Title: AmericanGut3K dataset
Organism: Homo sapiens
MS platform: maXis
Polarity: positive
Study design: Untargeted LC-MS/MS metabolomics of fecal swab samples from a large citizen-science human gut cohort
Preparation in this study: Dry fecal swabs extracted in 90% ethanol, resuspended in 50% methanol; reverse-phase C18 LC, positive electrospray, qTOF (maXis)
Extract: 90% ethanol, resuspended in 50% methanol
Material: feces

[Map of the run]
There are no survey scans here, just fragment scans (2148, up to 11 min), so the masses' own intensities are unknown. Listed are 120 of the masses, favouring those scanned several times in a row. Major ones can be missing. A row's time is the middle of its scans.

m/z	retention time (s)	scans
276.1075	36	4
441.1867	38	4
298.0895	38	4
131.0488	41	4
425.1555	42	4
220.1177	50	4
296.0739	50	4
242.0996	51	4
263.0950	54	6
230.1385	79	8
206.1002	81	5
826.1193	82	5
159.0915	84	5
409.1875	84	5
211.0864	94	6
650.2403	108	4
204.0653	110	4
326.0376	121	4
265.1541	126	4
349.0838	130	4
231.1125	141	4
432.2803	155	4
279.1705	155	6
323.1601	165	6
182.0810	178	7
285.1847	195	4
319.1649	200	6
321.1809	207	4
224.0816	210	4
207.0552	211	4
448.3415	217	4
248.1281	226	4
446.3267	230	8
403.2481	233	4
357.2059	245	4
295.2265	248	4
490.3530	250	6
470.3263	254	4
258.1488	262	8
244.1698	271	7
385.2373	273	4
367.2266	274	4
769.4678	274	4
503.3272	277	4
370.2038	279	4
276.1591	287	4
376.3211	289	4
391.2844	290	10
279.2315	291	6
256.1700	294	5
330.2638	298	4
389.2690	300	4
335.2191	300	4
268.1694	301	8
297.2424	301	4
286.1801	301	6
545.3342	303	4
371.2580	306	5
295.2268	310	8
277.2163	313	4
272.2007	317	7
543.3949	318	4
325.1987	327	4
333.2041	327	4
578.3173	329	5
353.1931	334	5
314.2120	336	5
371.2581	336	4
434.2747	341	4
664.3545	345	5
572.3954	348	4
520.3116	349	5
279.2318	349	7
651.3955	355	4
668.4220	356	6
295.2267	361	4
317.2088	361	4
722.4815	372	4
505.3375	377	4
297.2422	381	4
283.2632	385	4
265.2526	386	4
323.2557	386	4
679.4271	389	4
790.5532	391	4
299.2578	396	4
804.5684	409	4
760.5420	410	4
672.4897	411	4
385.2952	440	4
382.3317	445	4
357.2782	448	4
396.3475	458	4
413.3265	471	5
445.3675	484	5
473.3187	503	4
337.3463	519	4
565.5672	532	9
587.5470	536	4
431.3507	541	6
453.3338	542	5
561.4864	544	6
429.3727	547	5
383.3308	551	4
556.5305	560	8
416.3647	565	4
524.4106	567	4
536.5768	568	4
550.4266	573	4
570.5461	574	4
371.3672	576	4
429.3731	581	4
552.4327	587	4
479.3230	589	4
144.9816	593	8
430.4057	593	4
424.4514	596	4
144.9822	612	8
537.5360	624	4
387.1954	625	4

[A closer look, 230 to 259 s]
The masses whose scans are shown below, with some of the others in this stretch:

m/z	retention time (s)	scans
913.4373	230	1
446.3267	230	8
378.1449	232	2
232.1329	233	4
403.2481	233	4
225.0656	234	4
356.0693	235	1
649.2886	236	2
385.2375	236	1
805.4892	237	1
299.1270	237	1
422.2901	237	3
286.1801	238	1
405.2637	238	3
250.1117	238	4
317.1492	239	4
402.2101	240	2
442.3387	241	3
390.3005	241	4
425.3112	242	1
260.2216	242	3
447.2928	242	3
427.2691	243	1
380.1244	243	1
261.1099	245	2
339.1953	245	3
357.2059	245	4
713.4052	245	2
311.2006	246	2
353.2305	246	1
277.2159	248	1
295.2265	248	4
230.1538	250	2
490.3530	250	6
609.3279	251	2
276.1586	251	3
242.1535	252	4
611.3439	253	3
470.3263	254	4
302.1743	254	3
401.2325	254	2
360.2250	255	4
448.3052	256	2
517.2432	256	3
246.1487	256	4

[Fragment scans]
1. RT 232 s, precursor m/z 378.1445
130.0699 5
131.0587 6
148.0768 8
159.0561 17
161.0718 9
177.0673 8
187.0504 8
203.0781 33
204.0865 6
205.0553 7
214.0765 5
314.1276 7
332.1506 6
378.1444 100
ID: Mass differences fit CH2O2 + H2O to 314.1276. No confident formula. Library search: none.

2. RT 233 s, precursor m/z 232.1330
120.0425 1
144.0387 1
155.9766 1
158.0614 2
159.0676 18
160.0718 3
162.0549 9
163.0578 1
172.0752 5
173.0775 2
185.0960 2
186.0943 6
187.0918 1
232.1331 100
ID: C14H18NO2+; most likely C14H17NO2 as [M+H]+. No structure assigned. This scan alone may not settle the call.
Ranked candidates for C14H17NO2 [M+H]+:
  1-hydroxy-2-pentylquinolin-4-one, CCCCCc1cc(=O)c2ccccc2n1O 0.45
  not listed 0.55
Peak assignments:
  232.1331: C14H18NO2+ (precursor)
  185.0960: C13H13O+ loss of CH5NO
  172.0752: C11H10NO+ loss of C3H8O
  162.0549: C9H8NO2+ loss of C5H10
  159.0676: C10H9NO+•

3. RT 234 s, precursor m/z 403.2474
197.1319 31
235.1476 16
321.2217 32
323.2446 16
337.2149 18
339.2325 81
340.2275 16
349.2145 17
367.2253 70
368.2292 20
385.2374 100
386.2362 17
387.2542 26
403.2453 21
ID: The ion is C24H35O5+.
Peak assignments:
  403.2453: C24H35O5+ (precursor)
  385.2374: C24H33O4+ loss of H2O
  367.2253: C24H31O3+ loss of 2 H2O
  349.2145: C24H29O2+ loss of 3 H2O
  339.2325: C23H31O2+ loss of CH2O2 + H2O
  337.2149: C23H29O2+
  321.2217: C23H29O+
  197.1319: C15H17+

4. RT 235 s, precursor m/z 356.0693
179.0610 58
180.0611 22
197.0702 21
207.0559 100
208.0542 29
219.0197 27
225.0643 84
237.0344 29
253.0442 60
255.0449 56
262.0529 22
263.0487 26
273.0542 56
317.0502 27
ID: Best ion formula, uncertain: C17H14N3O4S+.

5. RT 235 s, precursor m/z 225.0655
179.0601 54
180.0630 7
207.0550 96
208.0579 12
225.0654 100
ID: The ion is C13H9N2O2+.
Peak assignments:
  225.0654: C13H9N2O2+ (precursor)
  207.0550: C13H7N2O+ loss of H2O
  179.0601: C12H7N2+ loss of CH2O2

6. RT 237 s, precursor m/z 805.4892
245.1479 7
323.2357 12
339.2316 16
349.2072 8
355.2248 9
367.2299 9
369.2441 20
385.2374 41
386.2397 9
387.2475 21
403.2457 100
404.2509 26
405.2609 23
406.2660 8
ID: Best ion formula, uncertain: C48H69O10+. This ion alone may not settle the call.
Peak assignments:
  403.2457: C24H35O5+
  385.2374: C24H33O4+
  355.2248: C23H31O3+
  339.2316: C23H31O2+
  323.2357: C23H31O+

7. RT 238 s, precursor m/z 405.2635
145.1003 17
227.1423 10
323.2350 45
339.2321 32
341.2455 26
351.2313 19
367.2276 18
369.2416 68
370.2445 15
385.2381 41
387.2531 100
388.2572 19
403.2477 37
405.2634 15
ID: The ion is C24H37O5+.
Peak assignments:
  405.2634: C24H37O5+ (precursor)
  387.2531: C24H35O4+ loss of H2O
  369.2416: C24H33O3+ loss of 2 H2O
  351.2313: C24H31O2+ loss of 3 H2O
  341.2455: C23H33O2+ loss of CH2O2 + H2O
  339.2321: C23H31O2+
  323.2350: C23H31O+
  227.1423: C16H19O+
  145.1003: C11H13+

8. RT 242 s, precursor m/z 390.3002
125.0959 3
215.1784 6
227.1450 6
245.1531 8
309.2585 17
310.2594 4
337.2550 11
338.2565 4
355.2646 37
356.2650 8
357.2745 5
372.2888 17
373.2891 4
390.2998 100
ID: The ion is C24H40NO3+. This scan alone may not settle the call.

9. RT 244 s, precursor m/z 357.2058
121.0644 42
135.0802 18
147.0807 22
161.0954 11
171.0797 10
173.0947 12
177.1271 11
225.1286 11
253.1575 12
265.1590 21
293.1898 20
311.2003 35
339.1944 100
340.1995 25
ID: The ion is C22H29O4+. Class: Steroids and steroid derivatives.
Peak assignments:
  339.1944: C22H27O3+ loss of H2O
  311.2003: C21H27O2+ loss of CH2O2
  293.1898: C21H25O+ loss of CH2O2 + H2O
  265.1590: C19H21O+ loss of C3H8O3
  253.1575: C18H21O+
  177.1271: C12H17O+
  171.0797: C12H11O+
  161.0954: C11H13O+
  147.0807: C10H11O+
  135.0802: C9H11O+
  121.0644: C8H9O+

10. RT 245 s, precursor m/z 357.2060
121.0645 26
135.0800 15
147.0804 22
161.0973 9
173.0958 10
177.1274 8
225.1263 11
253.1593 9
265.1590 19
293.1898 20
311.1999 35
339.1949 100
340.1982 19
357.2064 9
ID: The ion is C22H29O4+.
Peak assignments:
  357.2064: C22H29O4+ (precursor)
  339.1949: C22H27O3+ loss of H2O
  311.1999: C21H27O2+ loss of CH2O2
  293.1898: C21H25O+ loss of CH2O2 + H2O
  265.1590: C19H21O+ loss of C3H8O3
  225.1263: C16H17O+
  177.1274: C12H17O+
  173.0958: C12H13O+
  147.0804: C10H11O+
  135.0800: C9H11O+
  121.0645: C8H9O+

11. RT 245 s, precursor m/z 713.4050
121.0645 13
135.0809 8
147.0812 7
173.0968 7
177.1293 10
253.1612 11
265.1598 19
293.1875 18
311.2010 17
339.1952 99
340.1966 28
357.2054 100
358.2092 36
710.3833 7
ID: Best ion formula, uncertain: C44H57O8+. This ion alone may not settle the call.
Peak assignments:
  357.2054: C22H29O4+
  339.1952: C22H27O3+
  311.2010: C21H27O2+
  135.0809: C9H11O+
  121.0645: C8H9O+

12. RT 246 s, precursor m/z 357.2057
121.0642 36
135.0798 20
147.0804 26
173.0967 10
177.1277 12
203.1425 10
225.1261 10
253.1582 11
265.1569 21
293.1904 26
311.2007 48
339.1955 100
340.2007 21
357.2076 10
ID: The ion is C22H29O4+.
Peak assignments:
  357.2076: C22H29O4+ (precursor)
  339.1955: C22H27O3+ loss of H2O
  311.2007: C21H27O2+ loss of CH2O2
  293.1904: C21H25O+ loss of CH2O2 + H2O
  253.1582: C18H21O+
  225.1261: C16H17O+
  203.1425: C14H19O+
  177.1277: C12H17O+
  147.0804: C10H11O+
  135.0798: C9H11O+
  121.0642: C8H9O+

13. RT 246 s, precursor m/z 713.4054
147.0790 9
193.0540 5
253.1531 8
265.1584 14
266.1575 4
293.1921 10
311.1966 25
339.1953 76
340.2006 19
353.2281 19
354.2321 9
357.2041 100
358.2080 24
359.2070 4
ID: Best ion formula, uncertain: C44H57O8+. This ion alone may not settle the call.
Peak assignments:
  357.2041: C22H29O4+
  339.1953: C22H27O3+
  265.1584: C19H21O+

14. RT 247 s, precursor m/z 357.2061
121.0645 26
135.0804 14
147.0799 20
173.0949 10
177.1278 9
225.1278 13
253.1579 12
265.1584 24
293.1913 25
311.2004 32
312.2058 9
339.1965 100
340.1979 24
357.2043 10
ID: C22H29O4+; most likely C22H28O4 as [M+H]+. No structure assigned.
Ranked candidates for C22H28O4 [M+H]+:
  CC(C(=O)O)C1CCC2C3CCC4=CC(=O)C=CC4(C)C3C(=O)CC12C 0.08
  CC1CC2C3CCC4=CC(=O)C=CC4(C)C3CCC2(C)C1C(=O)C(=O)O 0.05
  CC(C(=O)O)C1CCC2C3CCC4=CC(=O)C=CC4(C)C3CC(=O)C12C (in silico) 0.05
  CC1CC2C3CCC4=CC(=O)C=CC4(C)C34OC4CC2(C)C1C(=O)CO 0.04
  not listed 0.78
Peak assignments:
  357.2043: C22H29O4+ (precursor)
  311.2004: C21H27O2+ loss of CH2O2
  265.1584: C19H21O+ loss of C3H8O3
  253.1579: C18H21O+
  225.1278: C16H17O+
  177.1278: C12H17O+
  173.0949: C12H13O+
  147.0799: C10H11O+
  135.0804: C9H11O+
  121.0645: C8H9O+

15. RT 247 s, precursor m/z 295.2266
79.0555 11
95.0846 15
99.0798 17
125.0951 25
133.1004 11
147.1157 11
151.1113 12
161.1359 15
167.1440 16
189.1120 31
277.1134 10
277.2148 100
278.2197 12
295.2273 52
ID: The ion is C18H31O3+.
Peak assignments:
  295.2273: C18H31O3+ (precursor)
  277.2148: C18H29O2+ loss of H2O
  151.1113: C10H15O+
  147.1157: C11H15+
  133.1004: C10H13+
  125.0951: C8H13O+
  99.0798: C6H11O+
  95.0846: C7H11+

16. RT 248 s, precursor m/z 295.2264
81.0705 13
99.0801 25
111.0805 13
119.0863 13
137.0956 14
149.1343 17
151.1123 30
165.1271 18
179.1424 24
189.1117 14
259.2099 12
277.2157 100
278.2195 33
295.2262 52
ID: A weak lead: FA 18:3;O, C18H30O3, [M+H]+.
Peak assignments:
  295.2262: C18H31O3+ (precursor)
  277.2157: C18H29O2+ loss of H2O
  179.1424: C12H19O+
  165.1271: C11H17O+
  151.1123: C10H15O+
  137.0956: C9H13O+
  119.0863: C9H11+
  111.0805: C7H11O+
  99.0801: C6H11O+
  81.0705: C6H9+

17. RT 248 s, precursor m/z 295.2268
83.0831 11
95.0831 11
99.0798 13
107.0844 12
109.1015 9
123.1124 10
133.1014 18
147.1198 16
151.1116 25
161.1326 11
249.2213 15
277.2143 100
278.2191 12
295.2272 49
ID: The ion is C18H31O3+.

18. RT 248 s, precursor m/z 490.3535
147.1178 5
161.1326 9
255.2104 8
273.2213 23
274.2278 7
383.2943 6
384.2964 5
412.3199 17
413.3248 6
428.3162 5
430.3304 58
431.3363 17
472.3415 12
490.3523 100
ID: C29H48NO5+; most likely C29H47NO5 as [M+H]+. No structure assigned.
Ranked candidates for C29H47NO5 [M+H]+:
  CC(=O)OC1CC(CO)CNC12OC1CC3C4CCC5CC(O)CCC5(C)C4CCC3(C)C1C2C (in silico) 0.15
  CC(=O)OC1CCC2(C)C(CCC3C2CCC2(C)C3CC3OC4(NCC(CO)CC4O)C(C)C32)C1 (in silico) 0.03
  not listed 0.82
Peak assignments:
  490.3523: C29H48NO5+ (precursor)
  472.3415: C29H46NO4+ loss of H2O
  430.3304: C27H44NO3+ loss of C2H4O2
  428.3162: C27H42NO3+ loss of C2H6O2
  412.3199: C27H42NO2+ loss of C2H6O3
  383.2943: C26H39O2+
  274.2278: C19H30O+•
  273.2213: C19H29O+
  255.2104: C19H27+
  161.1326: C12H17+

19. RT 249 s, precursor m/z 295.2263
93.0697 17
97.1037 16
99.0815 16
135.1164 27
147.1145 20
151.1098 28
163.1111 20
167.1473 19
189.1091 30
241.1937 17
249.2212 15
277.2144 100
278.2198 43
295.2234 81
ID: Mass differences fit H2O to 277.2144, CH2O2 to 249.2212, 3 H2O to 241.1937. Small ions: 163.1111 C11H15O+, 135.1164 C10H15+, 93.0697 C7H9+. No confident formula. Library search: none.

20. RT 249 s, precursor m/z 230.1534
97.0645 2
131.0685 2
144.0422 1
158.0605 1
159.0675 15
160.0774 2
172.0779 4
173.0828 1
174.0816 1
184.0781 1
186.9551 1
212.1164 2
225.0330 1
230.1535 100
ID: C15H20NO+; most likely C15H19NO as [M+H]+. No structure assigned. This scan alone may not settle the call.
Ranked candidates for C15H19NO [M+H]+:
  2-hexyl-1H-quinolin-4-one, CCCCCCc1cc(=O)c2ccccc2[nH]1 (in silico) 0.11
  not listed 0.89
Peak assignments:
  230.1535: C15H20NO+ (precursor)
  159.0675: C10H9NO+•
  158.0605: C10H8NO+ loss of C5H12
  97.0645: C6H9O+

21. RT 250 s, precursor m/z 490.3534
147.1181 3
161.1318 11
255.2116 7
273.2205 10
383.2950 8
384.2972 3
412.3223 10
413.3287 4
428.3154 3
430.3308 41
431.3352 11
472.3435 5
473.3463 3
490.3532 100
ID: C29H48NO5+; most likely C29H47NO5 as [M+H]+. No structure assigned.
Ranked candidates for C29H47NO5 [M+H]+:
  CC(=O)OC1CC(CO)CNC12OC1CC3C4CCC5CC(O)CCC5(C)C4CCC3(C)C1C2C (in silico) 0.15
  CC(=O)OC1CCC2(C)C(CCC3C2CCC2(C)C3CC3OC4(NCC(CO)CC4O)C(C)C32)C1 (in silico) 0.03
  not listed 0.82
Peak assignments:
  490.3532: C29H48NO5+ (precursor)
  430.3308: C27H44NO3+ loss of C2H4O2
  428.3154: C27H42NO3+ loss of C2H6O2
  383.2950: C26H39O2+
  273.2205: C19H29O+
  161.1318: C12H17+

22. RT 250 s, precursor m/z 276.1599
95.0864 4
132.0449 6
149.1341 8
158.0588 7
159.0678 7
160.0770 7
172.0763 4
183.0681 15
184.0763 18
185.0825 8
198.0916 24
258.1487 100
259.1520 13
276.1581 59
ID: Best ion formula, uncertain: C16H22NO3+. This scan alone may not settle the call.
Ranked candidates for C16H21NO3 [M+H]+:
  N-(cyclohexylcarbonyl)phenylalanine, O=C(NC(Cc1ccccc1)C(=O)O)C1CCCCC1 0.20
  2-[(2-cyclopentylacetyl)amino]-3-phenylpropanoic acid, O=C(CC1CCCC1)NC(Cc1ccccc1)C(=O)O 0.03
  not listed 0.77
Peak assignments:
  276.1581: C16H22NO3+ (precursor)
  258.1487: C16H20NO2+ loss of H2O
  198.0916: C13H12NO+
  172.0763: C11H10NO+
  158.0588: C10H8NO+
  132.0449: C8H6NO+

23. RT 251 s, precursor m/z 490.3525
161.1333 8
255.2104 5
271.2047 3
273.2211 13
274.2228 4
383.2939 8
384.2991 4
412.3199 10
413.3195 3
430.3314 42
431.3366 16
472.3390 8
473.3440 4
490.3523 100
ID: C29H48NO5+; most likely C29H47NO5 as [M+H]+. No structure assigned. Class: Steroids and steroid derivatives.
Ranked candidates for C29H47NO5 [M+H]+:
  CC(=O)OC1CC(CO)CNC12OC1CC3C4CCC5CC(O)CCC5(C)C4CCC3(C)C1C2C (in silico) 0.15
  CC(=O)OC1CCC2(C)C(CCC3C2CCC2(C)C3CC3OC4(NCC(CO)CC4O)C(C)C32)C1 (in silico) 0.03
  not listed 0.82
Peak assignments:
  490.3523: C29H48NO5+ (precursor)
  430.3314: C27H44NO3+ loss of C2H4O2
  412.3199: C27H42NO2+ loss of C2H6O3
  383.2939: C26H39O2+
  273.2211: C19H29O+
  271.2047: C19H27O+
  255.2104: C19H27+

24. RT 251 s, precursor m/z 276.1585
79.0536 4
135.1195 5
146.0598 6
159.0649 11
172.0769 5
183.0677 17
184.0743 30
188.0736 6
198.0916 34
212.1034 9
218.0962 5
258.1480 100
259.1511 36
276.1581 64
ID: Mass differences fit H2O to 258.1480. No confident formula. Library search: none.

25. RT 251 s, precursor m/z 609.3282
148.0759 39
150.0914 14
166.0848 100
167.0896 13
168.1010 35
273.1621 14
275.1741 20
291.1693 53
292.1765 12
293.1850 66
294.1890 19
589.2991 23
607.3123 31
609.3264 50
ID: C33H45N4O7+; most likely C33H44N4O7 as [M+H]+. No structure assigned.
Peak assignments:
  609.3264: C33H45N4O7+ (precursor)
  293.1850: C16H25N2O3+
  292.1765: C16H24N2O3+•
  291.1693: C16H23N2O3+
  275.1741: C16H23N2O2+
  273.1621: C21H21+
  168.1010: C9H14NO2+
  166.0848: C7H10N4O+•
  150.0914: C9H12NO+
  148.0759: C9H10NO+

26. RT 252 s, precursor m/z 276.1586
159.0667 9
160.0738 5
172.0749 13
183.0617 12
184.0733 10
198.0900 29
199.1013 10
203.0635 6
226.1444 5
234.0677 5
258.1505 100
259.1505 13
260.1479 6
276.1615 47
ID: Best ion formula, uncertain: C16H22NO3+.

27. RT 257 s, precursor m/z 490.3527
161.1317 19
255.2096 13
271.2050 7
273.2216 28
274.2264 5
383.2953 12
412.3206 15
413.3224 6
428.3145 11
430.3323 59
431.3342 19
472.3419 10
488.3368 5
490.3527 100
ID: C29H48NO5+; most likely C29H47NO5 as [M+H]+. No structure assigned.
Ranked candidates for C29H47NO5 [M+H]+:
  CC(=O)OC1CC(CO)CNC12OC1CC3C4CCC5CC(O)CCC5(C)C4CCC3(C)C1C2C (in silico) 0.15
  CC(=O)OC1CCC2(C)C(CCC3C2CCC2(C)C3CC3OC4(NCC(CO)CC4O)C(C)C32)C1 (in silico) 0.03
  not listed 0.82
Peak assignments:
  490.3527: C29H48NO5+ (precursor)
  472.3419: C29H46NO4+ loss of H2O
  430.3323: C27H44NO3+ loss of C2H4O2
  428.3145: C27H42NO3+ loss of C2H6O2
  412.3206: C27H42NO2+ loss of C2H6O3
  383.2953: C26H39O2+
  273.2216: C19H29O+
  271.2050: C19H27O+
  255.2096: C19H27+
  161.1317: C12H17+

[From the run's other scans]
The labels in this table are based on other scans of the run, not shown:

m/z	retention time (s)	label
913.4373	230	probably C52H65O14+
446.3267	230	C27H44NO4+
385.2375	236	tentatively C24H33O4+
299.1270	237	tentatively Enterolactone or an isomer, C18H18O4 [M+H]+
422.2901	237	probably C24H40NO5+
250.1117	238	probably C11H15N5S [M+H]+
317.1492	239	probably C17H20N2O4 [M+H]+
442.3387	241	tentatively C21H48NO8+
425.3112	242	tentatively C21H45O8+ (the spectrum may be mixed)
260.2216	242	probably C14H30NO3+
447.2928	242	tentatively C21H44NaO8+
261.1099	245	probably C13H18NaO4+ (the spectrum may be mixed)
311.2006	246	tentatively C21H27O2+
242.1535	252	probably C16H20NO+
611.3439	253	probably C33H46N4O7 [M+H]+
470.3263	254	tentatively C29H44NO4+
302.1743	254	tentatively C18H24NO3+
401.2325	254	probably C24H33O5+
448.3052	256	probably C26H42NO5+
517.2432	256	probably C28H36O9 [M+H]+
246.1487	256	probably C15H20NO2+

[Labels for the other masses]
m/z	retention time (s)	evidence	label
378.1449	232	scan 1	unassigned
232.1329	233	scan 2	probably C14H17NO2 [M+H]+
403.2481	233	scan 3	C24H35O5+
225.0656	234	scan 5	C13H9N2O2+
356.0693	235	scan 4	tentatively C17H14N3O4S+
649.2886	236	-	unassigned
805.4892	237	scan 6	tentatively C48H69O10+
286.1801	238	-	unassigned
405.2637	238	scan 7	C24H37O5+
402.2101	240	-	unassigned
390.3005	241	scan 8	probably C24H40NO3+
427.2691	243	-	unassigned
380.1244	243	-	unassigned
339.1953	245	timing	probably [M+H-H2O]+ of the molecule that gives 357.2059 (C22H28O4)
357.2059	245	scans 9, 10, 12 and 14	probably C22H28O4 [M+H]+
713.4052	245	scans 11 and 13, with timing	probably [2M+H]+ of the molecule that gives 357.2059 (C22H28O4)
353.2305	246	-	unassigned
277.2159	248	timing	probably [M+H-H2O]+ of the molecule that gives 295.2265 (tentatively FA 18:3;O)
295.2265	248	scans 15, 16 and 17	tentatively FA 18:3;O, C18H30O3 [M+H]+
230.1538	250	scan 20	probably C15H19NO [M+H]+
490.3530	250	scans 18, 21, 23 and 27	probably C29H47NO5 [M+H]+
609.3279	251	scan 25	probably C33H44N4O7 [M+H]+
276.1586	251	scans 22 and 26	tentatively C16H22NO3+
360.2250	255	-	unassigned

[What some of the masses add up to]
- At 245 s, 3 masses probably come from one molecule, C22H28O4: 357.2059 [M+H]+, 339.1953 [M+H-H2O]+ and 713.4052 [2M+H]+.
- At 248 s, 2 masses probably come from one molecule, tentatively FA 18:3;O (C18H30O3): 295.2265 [M+H]+ and 277.2159 [M+H-H2O]+.